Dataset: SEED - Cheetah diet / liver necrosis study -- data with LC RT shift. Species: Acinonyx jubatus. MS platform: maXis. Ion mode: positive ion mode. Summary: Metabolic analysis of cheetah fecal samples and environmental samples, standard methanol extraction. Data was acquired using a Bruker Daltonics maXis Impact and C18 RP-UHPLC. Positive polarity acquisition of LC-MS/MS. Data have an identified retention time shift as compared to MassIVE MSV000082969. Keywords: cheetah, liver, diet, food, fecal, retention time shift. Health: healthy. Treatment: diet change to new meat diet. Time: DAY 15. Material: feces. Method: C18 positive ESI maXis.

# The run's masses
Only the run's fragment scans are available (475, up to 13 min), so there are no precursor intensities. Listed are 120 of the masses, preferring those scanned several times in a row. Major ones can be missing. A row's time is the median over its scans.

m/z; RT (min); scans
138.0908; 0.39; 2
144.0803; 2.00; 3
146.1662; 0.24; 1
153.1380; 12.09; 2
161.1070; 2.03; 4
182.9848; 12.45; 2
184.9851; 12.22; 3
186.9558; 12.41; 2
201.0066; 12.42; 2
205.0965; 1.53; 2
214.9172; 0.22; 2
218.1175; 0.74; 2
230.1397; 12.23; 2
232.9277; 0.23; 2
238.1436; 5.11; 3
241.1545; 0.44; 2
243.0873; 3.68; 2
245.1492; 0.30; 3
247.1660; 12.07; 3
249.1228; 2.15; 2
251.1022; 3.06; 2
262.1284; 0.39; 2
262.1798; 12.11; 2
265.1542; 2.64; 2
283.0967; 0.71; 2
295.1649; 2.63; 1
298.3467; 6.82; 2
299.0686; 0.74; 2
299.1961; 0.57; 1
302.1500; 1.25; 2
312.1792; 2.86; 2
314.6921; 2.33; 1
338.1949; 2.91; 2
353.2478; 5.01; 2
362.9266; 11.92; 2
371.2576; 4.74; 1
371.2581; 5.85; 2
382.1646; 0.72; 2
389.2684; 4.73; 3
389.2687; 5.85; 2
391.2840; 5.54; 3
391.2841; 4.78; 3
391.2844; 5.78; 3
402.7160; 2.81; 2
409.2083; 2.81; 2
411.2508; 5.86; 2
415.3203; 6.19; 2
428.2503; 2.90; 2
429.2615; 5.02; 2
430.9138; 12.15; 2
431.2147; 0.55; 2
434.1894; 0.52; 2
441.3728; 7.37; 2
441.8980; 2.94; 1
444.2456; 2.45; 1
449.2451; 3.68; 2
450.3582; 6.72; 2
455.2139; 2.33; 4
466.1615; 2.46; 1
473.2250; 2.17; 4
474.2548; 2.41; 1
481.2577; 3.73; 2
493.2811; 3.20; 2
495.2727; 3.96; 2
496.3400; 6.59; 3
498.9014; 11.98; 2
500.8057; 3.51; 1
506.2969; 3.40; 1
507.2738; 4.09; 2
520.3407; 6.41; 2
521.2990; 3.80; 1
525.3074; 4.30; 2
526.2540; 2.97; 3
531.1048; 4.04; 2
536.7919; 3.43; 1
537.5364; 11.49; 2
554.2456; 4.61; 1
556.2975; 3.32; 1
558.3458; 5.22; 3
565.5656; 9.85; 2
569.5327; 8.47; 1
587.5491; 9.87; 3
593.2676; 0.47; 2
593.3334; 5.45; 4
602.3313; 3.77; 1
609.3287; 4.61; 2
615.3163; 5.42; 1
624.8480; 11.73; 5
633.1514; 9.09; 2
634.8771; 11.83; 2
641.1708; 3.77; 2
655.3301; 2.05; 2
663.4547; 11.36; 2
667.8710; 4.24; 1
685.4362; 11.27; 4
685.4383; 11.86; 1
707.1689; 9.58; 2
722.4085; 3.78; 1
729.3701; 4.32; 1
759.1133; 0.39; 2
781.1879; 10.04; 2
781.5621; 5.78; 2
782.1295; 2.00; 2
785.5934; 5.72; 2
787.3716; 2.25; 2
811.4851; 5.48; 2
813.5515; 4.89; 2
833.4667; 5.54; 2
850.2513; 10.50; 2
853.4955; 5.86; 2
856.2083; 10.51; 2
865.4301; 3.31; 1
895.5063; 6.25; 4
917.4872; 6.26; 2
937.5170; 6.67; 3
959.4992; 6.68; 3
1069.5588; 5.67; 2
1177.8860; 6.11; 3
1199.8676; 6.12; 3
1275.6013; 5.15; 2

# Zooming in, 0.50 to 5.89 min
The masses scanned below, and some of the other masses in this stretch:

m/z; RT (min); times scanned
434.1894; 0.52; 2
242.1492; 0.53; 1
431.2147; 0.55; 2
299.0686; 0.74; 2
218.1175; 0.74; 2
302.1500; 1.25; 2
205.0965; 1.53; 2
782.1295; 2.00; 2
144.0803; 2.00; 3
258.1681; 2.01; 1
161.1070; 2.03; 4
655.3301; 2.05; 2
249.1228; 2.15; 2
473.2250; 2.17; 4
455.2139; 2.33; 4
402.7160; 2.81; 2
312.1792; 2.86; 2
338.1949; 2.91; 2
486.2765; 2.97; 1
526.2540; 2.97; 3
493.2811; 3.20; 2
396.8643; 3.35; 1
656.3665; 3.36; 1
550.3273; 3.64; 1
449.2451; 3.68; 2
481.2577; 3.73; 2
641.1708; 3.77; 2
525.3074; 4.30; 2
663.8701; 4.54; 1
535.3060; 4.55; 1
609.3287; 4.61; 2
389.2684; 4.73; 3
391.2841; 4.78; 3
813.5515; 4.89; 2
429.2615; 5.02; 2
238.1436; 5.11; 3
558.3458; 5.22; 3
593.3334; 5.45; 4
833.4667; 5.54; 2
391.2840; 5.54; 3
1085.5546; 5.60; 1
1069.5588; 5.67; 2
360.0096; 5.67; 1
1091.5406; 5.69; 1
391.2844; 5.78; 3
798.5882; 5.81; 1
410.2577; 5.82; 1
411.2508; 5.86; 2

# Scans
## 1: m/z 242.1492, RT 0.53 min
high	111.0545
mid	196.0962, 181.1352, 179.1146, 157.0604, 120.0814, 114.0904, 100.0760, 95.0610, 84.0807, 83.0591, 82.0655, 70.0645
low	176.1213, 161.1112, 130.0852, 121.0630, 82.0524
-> Likely leuhistin, CC(C)CC(N)C(O)(Cc1c[nH]cn1)C(=O)O (C11H19N3O3, [M+H]+). Estimated probability 0.74.
Fragment ions: 196.0962 C10H14NO3+ loss of CH6N2 | 157.0604 C6H9N2O3+ (piece *C(O)(Cc1c[nH]cn1)C(=O)O) | 130.0852 C6H12NO2+ | 114.0904 C6H12NO+ | 111.0545 C5H7N2O+ | 100.0760 C5H10NO+ | 95.0610 C5H7N2+ | 84.0807 C5H10N+ | 82.0655 C5H8N+ | 70.0645 C4H8N+
Candidates for C11H19N3O3 [M+H]+, with the chance of each: 0.74 leuhistin, CC(C)CC(N)C(O)(Cc1c[nH]cn1)C(=O)O | 0.26 none of these

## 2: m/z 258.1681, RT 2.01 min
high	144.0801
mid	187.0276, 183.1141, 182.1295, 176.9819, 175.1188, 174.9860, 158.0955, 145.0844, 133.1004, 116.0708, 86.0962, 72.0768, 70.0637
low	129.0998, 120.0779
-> Fragments with one fitting formula: 86.0962 C5H12N+.

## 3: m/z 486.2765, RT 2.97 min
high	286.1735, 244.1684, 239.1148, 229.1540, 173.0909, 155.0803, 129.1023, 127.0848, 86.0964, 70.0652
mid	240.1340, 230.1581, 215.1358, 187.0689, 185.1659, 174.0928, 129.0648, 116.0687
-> Fragments with one fitting formula: 173.0909 C7H13N2O3+, 129.1023 C6H13N2O+, 129.0648 C5H9N2O2+, 86.0964 C5H12N+, 70.0652 C4H8N+.

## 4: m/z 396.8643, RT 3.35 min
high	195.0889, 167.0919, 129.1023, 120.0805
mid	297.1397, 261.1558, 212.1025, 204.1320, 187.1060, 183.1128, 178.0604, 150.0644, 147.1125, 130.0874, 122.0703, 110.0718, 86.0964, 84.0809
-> Fragments with one fitting formula: 147.1125 C6H15N2O2+, 129.1023 C6H13N2O+, 122.0703 C6H8N3+, 120.0805 C8H10N+, 86.0964 C5H12N+, 84.0809 C5H10N+.

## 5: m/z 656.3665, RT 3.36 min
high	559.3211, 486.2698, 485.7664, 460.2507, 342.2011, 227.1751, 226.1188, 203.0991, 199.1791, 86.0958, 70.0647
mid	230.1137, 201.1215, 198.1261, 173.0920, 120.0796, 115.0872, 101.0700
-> Fragments with one fitting formula: 120.0796 C8H10N+, 101.0700 C4H9N2O+, 86.0958 C5H12N+, 70.0647 C4H8N+.

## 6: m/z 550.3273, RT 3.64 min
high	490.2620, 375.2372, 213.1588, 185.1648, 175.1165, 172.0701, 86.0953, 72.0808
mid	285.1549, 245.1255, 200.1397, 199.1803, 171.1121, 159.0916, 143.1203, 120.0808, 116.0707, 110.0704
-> Fragments with one fitting formula: 159.0916 C10H11N2+, 120.0808 C8H10N+, 116.0707 C5H10NO2+, 110.0704 C5H8N3+, 72.0808 C4H10N+.

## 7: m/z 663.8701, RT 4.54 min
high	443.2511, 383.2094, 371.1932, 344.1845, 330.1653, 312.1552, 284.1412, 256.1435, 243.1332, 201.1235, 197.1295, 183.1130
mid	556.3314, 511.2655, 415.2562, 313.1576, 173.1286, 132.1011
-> Unknown.

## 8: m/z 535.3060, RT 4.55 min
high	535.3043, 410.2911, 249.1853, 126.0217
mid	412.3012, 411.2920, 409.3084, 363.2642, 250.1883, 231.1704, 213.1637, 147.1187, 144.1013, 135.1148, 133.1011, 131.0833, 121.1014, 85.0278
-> C25H47N2O8S+; most likely C25H46N2O8S as [M+H]+. No structure assigned. This scan alone may not settle the call. Estimated probability 0.73.
Fragment ions: 535.3043 precursor | 410.2911 C20H44NO5S+ | 363.2642 C21H35N2O3+ | 249.1853 C16H25O2+ | 231.1704 C11H23N2O3+ | 213.1637 C16H21+ | 144.1013 C7H14NO2+ | 133.1011 C10H13+ | 126.0217 C2H8NO3S+ | 121.1014 C9H13+ | 85.0278 C4H5O2+
Candidates for C25H46N2O8S [M+H]+, with the chance of each: 0.16 C[N+](C)(C)CC(CC(=O)[O-])OC(=O)CCCCCCCC=CCCCCCC(=O)NCCS(=O)(=O)O (in silico) | 0.84 none of these

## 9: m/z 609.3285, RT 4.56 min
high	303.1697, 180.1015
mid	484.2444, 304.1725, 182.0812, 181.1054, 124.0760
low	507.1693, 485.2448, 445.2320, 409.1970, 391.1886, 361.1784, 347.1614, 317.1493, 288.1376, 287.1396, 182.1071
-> C33H45N4O7+; most likely C33H44N4O7 as [M+H]+. No structure assigned. Estimated probability 0.87.
Fragment ions: 303.1697 C17H23N2O3+ | 182.0812 C9H12NO3+ | 180.1015 C10H14NO2+ | 124.0760 C7H10NO+

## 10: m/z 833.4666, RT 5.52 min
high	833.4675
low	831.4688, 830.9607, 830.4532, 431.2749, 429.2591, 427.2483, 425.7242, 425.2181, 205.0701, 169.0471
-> Tentative composition C43H70NaO14+. This scan alone may not settle the call.

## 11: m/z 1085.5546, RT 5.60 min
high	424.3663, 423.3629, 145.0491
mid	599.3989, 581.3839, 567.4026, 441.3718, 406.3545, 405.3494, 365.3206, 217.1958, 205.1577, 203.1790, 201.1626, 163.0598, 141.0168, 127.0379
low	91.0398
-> [M+H]+ of C54H84O22; a weak lead is CC1=C(O)C(=O)CC(OC2CC(C)(C)CC3C4=CCC5C6(C)CCC(OC7OC(C(=O)O)C(O)C(O)C7OC7OC(CO)C(O)C(O)C7OC7OC(CO)C(O)C(O)C7O)C(C)(CO)C6CCC5(C)C4(C)CCC23C)O1 or something close to it. Estimated probability 0.70.
Fragment ions: 599.3989 C29H59O12+ | 441.3718 C30H49O2+ | 423.3629 C30H47O+ | 405.3494 C30H45+ | 365.3206 C27H41+ | 205.1577 C14H21O+ | 203.1790 C15H23+ | 201.1626 C15H21+ | 163.0598 C6H11O5+ | 145.0491 C6H9O4+ | 141.0168 C6H5O4+ | 127.0379 C6H7O3+

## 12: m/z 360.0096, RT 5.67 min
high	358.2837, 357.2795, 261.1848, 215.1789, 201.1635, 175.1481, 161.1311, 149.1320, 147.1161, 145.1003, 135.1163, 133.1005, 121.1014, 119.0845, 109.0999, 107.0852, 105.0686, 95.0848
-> Fragments with one fitting formula: 149.1320 C11H17+, 147.1161 C11H15+, 145.1003 C11H13+, 135.1163 C10H15+, 133.1005 C10H13+, 121.1014 C9H13+, 119.0845 C9H11+, 107.0852 C8H11+, 95.0848 C7H11+.

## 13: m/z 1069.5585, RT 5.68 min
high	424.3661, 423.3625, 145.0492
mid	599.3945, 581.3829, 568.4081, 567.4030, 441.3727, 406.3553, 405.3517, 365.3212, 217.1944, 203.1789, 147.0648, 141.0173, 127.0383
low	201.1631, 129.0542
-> Likely Soyasaponin bg, CC1=C(O)C(=O)CC(OC2CC(C)(C)CC3C4=CCC5C6(C)CCC(OC7OC(C(=O)O)C(O)C(O)C7OC7OC(CO)C(O)C(O)C7OC7OC(C)C(O)C(O)C7O)C(C)(CO)C6CCC5(C)C4(C)CCC23C)O1 or a close isomer (C54H84O21, [M+H]+). Estimated probability 0.72.
Fragment ions: 599.3945 C36H55O7+ | 441.3727 C30H49O2+ | 423.3625 C30H47O+ | 405.3517 C30H45+ | 217.1944 C16H25+ | 203.1789 C15H23+ | 201.1631 C15H21+ | 147.0648 C6H11O4+ | 145.0492 C6H9O4+ | 141.0173 C6H5O4+ | 129.0542 C6H9O3+ | 127.0383 C6H7O3+

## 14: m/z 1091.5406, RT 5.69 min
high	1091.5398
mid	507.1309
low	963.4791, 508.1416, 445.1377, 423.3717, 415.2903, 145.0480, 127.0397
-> Appears at about the same time as scan 13, and together they fit one molecule, C54H84O21, as [M+H]+ there and [M+Na]+ here. Likely Soyasaponin bg, CC1=C(O)C(=O)CC(OC2CC(C)(C)CC3C4=CCC5C6(C)CCC(OC7OC(C(=O)O)C(O)C(O)C7OC7OC(CO)C(O)C(O)C7OC7OC(C)C(O)C(O)C7O)C(C)(CO)C6CCC5(C)C4(C)CCC23C)O1 or a close isomer (C54H84O21, [M+Na]+). Estimated probability 0.74.

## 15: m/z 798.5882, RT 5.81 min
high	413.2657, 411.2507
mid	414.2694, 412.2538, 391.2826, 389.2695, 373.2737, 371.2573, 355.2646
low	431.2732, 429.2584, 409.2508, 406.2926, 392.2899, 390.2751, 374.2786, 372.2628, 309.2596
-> C48H80NO8+; most likely C24H38O4 as [2M+NH4]+. No structure assigned. This ion alone may not settle the call. Estimated probability 0.78.
Fragment ions: 413.2657 C26H37O4+ | 411.2507 C26H35O4+ | 391.2826 C24H39O4+ | 373.2737 C24H37O3+ | 371.2573 C24H35O3+

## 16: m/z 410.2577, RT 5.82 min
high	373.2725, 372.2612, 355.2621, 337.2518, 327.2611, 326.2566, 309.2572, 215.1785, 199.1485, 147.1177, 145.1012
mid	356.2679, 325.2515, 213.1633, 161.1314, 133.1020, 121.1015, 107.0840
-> Fragments with one fitting formula: 161.1314 C12H17+, 145.1012 C11H13+, 121.1015 C9H13+.

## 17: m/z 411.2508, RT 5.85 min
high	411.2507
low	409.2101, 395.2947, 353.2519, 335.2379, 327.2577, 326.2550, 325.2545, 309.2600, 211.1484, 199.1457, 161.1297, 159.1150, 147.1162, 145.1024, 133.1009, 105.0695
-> C24H36NaO4+; most likely C24H36O4 as [M+Na]+. No structure assigned.

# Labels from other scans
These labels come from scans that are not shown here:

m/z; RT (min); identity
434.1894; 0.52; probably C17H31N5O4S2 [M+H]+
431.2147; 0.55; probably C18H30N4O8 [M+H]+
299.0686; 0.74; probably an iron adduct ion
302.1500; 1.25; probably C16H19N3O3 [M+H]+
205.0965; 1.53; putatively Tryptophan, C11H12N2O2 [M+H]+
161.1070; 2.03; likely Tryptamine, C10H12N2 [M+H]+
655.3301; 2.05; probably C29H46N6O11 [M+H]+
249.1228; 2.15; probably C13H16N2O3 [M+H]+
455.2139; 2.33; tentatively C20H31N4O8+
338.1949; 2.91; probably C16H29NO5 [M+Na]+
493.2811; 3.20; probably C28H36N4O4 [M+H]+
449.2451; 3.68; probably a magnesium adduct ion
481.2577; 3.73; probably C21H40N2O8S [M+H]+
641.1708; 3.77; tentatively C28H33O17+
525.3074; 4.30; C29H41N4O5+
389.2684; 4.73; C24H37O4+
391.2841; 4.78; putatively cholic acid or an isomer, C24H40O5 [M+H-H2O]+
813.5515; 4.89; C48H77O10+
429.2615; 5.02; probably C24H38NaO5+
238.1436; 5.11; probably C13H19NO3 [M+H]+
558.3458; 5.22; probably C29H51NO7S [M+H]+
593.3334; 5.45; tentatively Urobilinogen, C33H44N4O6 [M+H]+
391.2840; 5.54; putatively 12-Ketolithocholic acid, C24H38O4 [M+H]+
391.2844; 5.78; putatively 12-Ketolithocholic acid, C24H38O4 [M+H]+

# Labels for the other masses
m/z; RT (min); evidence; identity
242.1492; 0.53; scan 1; likely leuhistin, C11H19N3O3 [M+H]+
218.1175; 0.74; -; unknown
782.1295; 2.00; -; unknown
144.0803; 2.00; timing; probably [M+H-NH3]+ of the molecule that gives 161.1070 (likely Tryptamine)
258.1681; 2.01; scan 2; unknown
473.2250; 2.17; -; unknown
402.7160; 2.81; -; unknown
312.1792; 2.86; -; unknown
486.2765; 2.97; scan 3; unknown
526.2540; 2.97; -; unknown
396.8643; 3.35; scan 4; unknown
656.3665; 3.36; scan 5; unknown
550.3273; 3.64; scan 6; unknown
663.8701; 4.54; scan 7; unknown
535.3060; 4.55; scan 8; probably C25H46N2O8S [M+H]+
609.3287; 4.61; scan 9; probably C33H44N4O7 [M+H]+
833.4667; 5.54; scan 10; tentatively C43H70NaO14+
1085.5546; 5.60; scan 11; tentatively CC1=C(O)C(=O)CC(OC2CC(C)(C)CC3C4=CCC5C6(C)CCC(OC7OC(C(=O)O)C(O)C(O)C7OC7OC(CO)C(O)C(O)C7OC7OC(CO)C(O)C(O)C7O)C(C)(CO)C6CCC5(C)C4(C)CCC23C)O1 or an isomer, C54H84O22 [M+H]+
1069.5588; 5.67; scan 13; likely Soyasaponin bg or an isomer, C54H84O21 [M+H]+
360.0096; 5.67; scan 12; unknown
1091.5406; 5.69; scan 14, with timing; probably [M+Na]+ of the molecule that gives 1069.5588 (likely Soyasaponin bg or an isomer)
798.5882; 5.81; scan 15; probably C24H38O4 [2M+NH4]+
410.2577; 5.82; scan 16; unknown
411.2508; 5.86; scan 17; probably C24H36O4 [M+Na]+

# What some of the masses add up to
- At 2.03 min, 2 masses probably come from one molecule, likely Tryptamine (C10H12N2): 161.1070 [M+H]+ and 144.0803 [M+H-NH3]+.
- At 5.67 min, 2 masses probably come from one molecule, likely Soyasaponin bg or an isomer (C54H84O21): 1069.5588 [M+H]+ and 1091.5406 [M+Na]+.